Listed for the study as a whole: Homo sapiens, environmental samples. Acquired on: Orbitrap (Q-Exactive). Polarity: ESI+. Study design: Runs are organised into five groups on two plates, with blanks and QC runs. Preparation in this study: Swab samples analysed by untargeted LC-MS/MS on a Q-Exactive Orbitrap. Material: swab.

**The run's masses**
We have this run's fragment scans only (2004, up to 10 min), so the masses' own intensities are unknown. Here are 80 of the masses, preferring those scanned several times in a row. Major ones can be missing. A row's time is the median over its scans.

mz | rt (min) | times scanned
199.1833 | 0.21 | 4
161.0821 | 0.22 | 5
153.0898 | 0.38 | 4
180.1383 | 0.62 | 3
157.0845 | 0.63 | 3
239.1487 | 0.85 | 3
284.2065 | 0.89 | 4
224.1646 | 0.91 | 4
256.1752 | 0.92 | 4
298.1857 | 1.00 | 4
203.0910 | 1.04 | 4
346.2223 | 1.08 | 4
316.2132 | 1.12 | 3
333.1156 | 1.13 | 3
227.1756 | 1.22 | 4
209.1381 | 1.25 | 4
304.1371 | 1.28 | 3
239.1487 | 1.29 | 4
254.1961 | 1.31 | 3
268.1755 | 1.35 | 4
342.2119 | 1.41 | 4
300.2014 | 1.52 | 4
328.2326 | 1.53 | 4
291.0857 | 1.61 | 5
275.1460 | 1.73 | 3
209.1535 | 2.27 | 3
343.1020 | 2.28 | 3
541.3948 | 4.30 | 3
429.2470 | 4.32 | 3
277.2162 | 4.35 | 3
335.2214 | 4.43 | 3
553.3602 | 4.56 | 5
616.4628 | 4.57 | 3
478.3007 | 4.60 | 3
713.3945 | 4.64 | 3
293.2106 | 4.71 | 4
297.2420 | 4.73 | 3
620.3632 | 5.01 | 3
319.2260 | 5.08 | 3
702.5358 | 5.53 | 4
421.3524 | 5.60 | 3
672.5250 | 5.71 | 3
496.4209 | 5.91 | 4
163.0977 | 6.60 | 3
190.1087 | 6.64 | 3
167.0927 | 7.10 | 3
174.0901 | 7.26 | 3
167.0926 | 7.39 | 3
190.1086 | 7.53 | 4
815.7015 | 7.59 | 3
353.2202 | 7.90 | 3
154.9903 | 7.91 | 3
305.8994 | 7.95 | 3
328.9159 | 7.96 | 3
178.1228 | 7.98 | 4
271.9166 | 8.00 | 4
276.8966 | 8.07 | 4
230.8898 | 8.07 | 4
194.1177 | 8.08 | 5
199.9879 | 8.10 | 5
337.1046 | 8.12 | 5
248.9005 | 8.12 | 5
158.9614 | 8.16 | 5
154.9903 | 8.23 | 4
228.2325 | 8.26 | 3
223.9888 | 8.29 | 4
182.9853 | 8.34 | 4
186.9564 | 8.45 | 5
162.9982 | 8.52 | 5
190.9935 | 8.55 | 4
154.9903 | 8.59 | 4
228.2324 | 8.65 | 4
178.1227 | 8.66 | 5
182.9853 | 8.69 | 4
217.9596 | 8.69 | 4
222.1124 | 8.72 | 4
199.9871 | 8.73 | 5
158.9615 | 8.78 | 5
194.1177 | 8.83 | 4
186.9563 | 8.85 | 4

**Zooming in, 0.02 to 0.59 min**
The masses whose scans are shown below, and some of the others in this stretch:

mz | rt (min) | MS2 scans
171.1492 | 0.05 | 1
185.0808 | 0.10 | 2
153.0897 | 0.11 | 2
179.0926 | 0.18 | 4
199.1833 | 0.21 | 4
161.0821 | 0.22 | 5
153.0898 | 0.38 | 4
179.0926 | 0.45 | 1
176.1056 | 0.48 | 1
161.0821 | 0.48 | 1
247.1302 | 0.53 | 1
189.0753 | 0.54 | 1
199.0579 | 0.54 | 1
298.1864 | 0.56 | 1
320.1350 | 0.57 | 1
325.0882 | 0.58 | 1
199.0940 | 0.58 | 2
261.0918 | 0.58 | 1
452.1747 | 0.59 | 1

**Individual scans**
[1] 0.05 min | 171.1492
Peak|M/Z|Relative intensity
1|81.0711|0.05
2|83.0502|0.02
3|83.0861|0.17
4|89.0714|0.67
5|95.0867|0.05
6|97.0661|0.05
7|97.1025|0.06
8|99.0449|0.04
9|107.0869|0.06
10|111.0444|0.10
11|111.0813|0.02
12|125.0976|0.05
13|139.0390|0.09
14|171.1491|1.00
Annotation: Ion C9H19N2O+, likely [M+H]+ of C9H18N2O; structure open. Confidence 0.91.
Structure candidates for C9H18N2O [M+H]+, most likely first:
- 0.25 3-Cyclohexyl-1,1-dimethylurea, CN(C)C(=O)NC1CCCCC1
- 0.05 1-Cyclohexyl-3-ethylurea, CCNC(=O)NC1CCCCC1
- 0.70 not listed
Fragment ions:
- 83.0861 C6H11+
- 89.0714 C3H9N2O+
- 171.1491 C9H19N2O+ (precursor)

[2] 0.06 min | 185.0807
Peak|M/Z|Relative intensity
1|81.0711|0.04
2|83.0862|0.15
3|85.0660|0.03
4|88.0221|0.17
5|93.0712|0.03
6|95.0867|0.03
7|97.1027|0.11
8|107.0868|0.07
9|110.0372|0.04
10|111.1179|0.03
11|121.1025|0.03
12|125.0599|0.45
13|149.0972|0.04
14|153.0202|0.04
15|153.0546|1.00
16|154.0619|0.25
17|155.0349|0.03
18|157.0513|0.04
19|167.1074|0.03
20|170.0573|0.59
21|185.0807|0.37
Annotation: Ion C9H13O4+, likely [M+H]+ of C9H12O4; structure open. Confidence 0.99. Class: Phenols.
Fragment ions:
- 83.0862 C6H11+
- 125.0599 C7H9O2+
- 153.0546 C8H9O3+
- 154.0619 C8H10O3+•
- 170.0573 C8H10O4+•
- 185.0807 C9H13O4+ (precursor)

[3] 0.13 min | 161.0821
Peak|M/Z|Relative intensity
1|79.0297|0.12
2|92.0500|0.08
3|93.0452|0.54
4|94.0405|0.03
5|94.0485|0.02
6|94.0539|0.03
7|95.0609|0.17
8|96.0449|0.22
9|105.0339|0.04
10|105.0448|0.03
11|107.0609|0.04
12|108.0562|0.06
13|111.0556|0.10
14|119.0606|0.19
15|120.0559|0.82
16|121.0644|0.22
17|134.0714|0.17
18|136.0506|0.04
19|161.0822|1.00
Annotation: Composition C8H9N4+; not identified further. Confidence 0.97.
Fragment ions:
- 79.0297 C4H3N2+
- 92.0500 C6H6N+
- 93.0452 C5H5N2+
- 94.0405 C4H4N3+
- 95.0609 C5H7N2+
- 107.0609 C6H7N2+
- 108.0562 C5H6N3+
- 119.0606 C7H7N2+
- 120.0559 C6H6N3+
- 121.0644 C6H7N3+•
- 134.0714 C7H8N3+
- 161.0822 C8H9N4+ (precursor)

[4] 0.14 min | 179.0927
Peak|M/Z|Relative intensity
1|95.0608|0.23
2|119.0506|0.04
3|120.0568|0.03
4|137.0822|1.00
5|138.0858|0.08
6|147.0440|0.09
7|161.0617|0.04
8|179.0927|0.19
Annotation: Tentative composition C8H11N4O+. Confidence 0.80.
Fragment ions:
- 95.0608 C5H7N2+
- 137.0822 C6H9N4+
- 179.0927 C8H11N4O+ (precursor)

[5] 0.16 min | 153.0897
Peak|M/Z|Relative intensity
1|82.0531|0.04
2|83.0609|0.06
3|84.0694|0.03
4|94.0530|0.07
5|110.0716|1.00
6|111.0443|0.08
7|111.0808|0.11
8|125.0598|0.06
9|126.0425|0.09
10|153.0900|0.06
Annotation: Ion C9H13O2+, likely [M+H]+ of C9H12O2; structure open.

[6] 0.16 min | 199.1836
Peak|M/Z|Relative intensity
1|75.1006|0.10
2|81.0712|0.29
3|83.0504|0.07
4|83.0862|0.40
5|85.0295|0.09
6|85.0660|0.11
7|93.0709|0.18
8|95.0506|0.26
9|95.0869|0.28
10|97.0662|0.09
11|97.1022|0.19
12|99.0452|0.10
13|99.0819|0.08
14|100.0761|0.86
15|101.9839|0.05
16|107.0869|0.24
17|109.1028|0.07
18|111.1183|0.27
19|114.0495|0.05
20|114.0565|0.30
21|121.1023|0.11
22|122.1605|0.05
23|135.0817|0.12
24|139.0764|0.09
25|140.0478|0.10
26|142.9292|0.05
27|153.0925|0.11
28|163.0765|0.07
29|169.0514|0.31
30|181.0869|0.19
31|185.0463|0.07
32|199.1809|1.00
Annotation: No confident match or formula.

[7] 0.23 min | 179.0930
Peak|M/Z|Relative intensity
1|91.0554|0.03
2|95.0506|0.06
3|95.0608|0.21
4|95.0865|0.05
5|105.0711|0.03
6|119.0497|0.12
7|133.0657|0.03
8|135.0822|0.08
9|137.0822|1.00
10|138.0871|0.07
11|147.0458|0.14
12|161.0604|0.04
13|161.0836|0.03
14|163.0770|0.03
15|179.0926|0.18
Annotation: Tentative composition C8H11N4O+. A better scan would help confirm this. Confidence 0.78.
Fragment ions:
- 95.0608 C5H7N2+
- 137.0822 C6H9N4+
- 179.0926 C8H11N4O+ (precursor)

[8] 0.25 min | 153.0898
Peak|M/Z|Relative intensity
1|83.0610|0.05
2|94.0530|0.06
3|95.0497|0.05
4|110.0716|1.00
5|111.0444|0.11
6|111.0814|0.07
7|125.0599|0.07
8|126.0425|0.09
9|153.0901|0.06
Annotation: Ion C9H13O2+, likely [M+H]+ of C9H12O2; structure open.

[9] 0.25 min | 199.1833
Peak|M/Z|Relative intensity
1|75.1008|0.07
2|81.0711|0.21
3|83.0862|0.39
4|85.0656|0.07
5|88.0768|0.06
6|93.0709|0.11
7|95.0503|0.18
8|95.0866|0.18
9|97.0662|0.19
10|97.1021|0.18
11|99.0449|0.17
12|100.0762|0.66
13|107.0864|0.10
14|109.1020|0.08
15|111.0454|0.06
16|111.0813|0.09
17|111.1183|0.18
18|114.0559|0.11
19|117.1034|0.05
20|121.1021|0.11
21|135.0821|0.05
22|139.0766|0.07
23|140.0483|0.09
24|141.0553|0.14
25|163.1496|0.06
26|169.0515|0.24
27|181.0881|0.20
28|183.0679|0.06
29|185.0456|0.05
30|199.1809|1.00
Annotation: By mass alone: 111.0813 C7H11O+, 97.1021 C7H13+, 85.0656 C5H9O+.

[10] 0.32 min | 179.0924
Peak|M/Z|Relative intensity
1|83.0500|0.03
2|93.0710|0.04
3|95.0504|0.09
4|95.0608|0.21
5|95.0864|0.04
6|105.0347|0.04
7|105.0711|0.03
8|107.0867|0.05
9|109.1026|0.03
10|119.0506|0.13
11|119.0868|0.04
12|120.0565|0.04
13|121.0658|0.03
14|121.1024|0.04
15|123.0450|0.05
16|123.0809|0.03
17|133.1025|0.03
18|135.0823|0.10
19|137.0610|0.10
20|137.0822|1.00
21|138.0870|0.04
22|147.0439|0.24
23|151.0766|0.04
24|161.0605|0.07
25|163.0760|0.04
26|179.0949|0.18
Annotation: Tentative composition C8H11N4O+. A better scan would help confirm this. Confidence 0.78.
Fragment ions:
- 95.0608 C5H7N2+
- 137.0822 C6H9N4+
- 179.0949 C8H11N4O+ (precursor)

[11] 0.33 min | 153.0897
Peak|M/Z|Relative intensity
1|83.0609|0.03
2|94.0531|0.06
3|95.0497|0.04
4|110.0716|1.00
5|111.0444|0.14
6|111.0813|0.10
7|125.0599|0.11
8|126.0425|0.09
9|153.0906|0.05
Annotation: Ion C9H13O2+, likely [M+H]+ of C9H12O2; structure open.

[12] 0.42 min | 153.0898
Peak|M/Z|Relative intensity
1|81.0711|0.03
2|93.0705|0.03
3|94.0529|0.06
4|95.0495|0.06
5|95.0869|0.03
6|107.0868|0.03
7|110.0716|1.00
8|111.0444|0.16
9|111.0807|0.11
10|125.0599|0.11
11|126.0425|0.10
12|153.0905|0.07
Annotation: Ion C9H13O2+, likely [M+H]+ of C9H12O2; structure open.

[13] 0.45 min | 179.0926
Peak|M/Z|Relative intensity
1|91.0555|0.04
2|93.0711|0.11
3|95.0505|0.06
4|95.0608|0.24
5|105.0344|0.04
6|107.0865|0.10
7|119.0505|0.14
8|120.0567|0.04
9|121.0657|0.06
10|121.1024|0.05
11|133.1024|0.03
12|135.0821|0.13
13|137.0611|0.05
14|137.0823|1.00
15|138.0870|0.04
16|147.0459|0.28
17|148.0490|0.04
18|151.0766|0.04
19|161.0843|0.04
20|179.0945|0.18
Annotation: Tentative composition C8H11N4O+. A better scan would help confirm this. Confidence 0.78.
Fragment ions:
- 95.0608 C5H7N2+
- 137.0823 C6H9N4+
- 179.0945 C8H11N4O+ (precursor)

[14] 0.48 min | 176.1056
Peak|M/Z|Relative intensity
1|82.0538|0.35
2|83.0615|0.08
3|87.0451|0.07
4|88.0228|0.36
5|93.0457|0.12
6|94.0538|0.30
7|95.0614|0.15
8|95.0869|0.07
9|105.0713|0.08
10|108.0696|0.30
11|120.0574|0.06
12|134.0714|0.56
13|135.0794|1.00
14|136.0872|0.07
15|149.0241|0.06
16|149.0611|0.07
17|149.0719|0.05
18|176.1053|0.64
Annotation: By mass alone: 134.0714 C7H8N3+.

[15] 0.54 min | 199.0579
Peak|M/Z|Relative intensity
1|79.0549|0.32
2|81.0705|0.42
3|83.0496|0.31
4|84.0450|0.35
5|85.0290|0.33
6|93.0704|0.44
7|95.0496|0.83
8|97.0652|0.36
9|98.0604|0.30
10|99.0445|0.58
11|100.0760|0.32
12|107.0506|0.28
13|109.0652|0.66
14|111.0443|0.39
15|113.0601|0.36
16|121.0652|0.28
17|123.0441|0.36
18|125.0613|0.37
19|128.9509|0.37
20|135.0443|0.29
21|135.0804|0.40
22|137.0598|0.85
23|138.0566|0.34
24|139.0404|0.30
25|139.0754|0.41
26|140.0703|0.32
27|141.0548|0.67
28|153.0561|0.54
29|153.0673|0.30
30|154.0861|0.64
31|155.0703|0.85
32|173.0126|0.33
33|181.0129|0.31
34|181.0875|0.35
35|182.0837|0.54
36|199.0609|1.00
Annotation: Composition C9H11O5+; not identified further. Confidence 0.91.
Fragment ions:
- 79.0549 C6H7+
- 81.0705 C6H9+
- 83.0496 C5H7O+
- 85.0290 C4H5O2+
- 93.0704 C7H9+
- 95.0496 C6H7O+
- 97.0652 C6H9O+
- 99.0445 C5H7O2+
- 109.0652 C7H9O+
- 111.0443 C6H7O2+
- 113.0601 C6H9O2+
- 121.0652 C8H9O+
- 123.0441 C7H7O2+
- 135.0443 C8H7O2+
- 137.0598 C8H9O2+
- 141.0548 C7H9O3+
- 155.0703 C8H11O3+
- 199.0609 C9H11O5+ (precursor)

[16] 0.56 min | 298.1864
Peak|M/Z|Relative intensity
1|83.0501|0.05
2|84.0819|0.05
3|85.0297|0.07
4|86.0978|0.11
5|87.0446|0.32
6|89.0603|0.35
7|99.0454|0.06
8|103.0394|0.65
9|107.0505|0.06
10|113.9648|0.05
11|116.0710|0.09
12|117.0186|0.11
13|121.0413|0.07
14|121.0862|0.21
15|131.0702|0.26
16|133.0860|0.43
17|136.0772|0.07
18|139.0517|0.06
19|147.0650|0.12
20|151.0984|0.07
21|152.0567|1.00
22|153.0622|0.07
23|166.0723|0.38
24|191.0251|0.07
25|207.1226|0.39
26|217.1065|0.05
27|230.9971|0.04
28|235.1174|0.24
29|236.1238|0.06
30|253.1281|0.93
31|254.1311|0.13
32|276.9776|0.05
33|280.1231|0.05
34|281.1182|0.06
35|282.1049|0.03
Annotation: Ion C12H28NO7+, likely [M+NH4]+ of C12H24O7; structure open. A better scan would help confirm this. Confidence 0.84.
Structure candidates for C12H24O7 [M+NH4]+, most likely first:
- 0.39 CCOC(=O)COCCOCCOCCOCCO
- 0.61 not listed
Fragment ions:
- 83.0501 C5H7O+
- 87.0446 C4H7O2+
- 89.0603 C4H9O2+
- 103.0394 C4H7O3+
- 117.0186 C4H5O4+
- 121.0862 C5H13O3+
- 131.0702 C6H11O3+
- 147.0650 C6H11O4+
- 207.1226 C9H19O5+
- 217.1065 C10H17O5+
- 235.1174 C10H19O6+
- 253.1281 C10H21O7+

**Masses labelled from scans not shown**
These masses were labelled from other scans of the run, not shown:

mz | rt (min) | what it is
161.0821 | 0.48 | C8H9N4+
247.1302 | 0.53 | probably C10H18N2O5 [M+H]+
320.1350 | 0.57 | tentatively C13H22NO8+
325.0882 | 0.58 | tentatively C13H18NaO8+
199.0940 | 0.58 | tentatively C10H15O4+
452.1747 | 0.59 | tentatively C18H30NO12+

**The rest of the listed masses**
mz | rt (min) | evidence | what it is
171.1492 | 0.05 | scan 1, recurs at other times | probably C9H18N2O [M+H]+ (perhaps background, or a peak's tail)
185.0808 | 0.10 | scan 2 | probably C9H12O4 [M+H]+
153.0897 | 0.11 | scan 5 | probably C9H12O2 [M+H]+
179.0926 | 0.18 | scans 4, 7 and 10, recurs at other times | tentatively C8H11N4O+ (perhaps background, or a peak's tail)
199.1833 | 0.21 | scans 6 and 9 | not assigned
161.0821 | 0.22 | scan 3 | C8H9N4+
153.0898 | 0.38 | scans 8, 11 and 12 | probably C9H12O2 [M+H]+
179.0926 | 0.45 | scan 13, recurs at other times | tentatively C8H11N4O+ (perhaps background, or a peak's tail)
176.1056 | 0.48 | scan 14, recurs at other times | not assigned (perhaps background, or a peak's tail)
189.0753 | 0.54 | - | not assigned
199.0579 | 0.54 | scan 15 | C9H11O5+
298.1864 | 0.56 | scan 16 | probably C12H24O7 [M+NH4]+
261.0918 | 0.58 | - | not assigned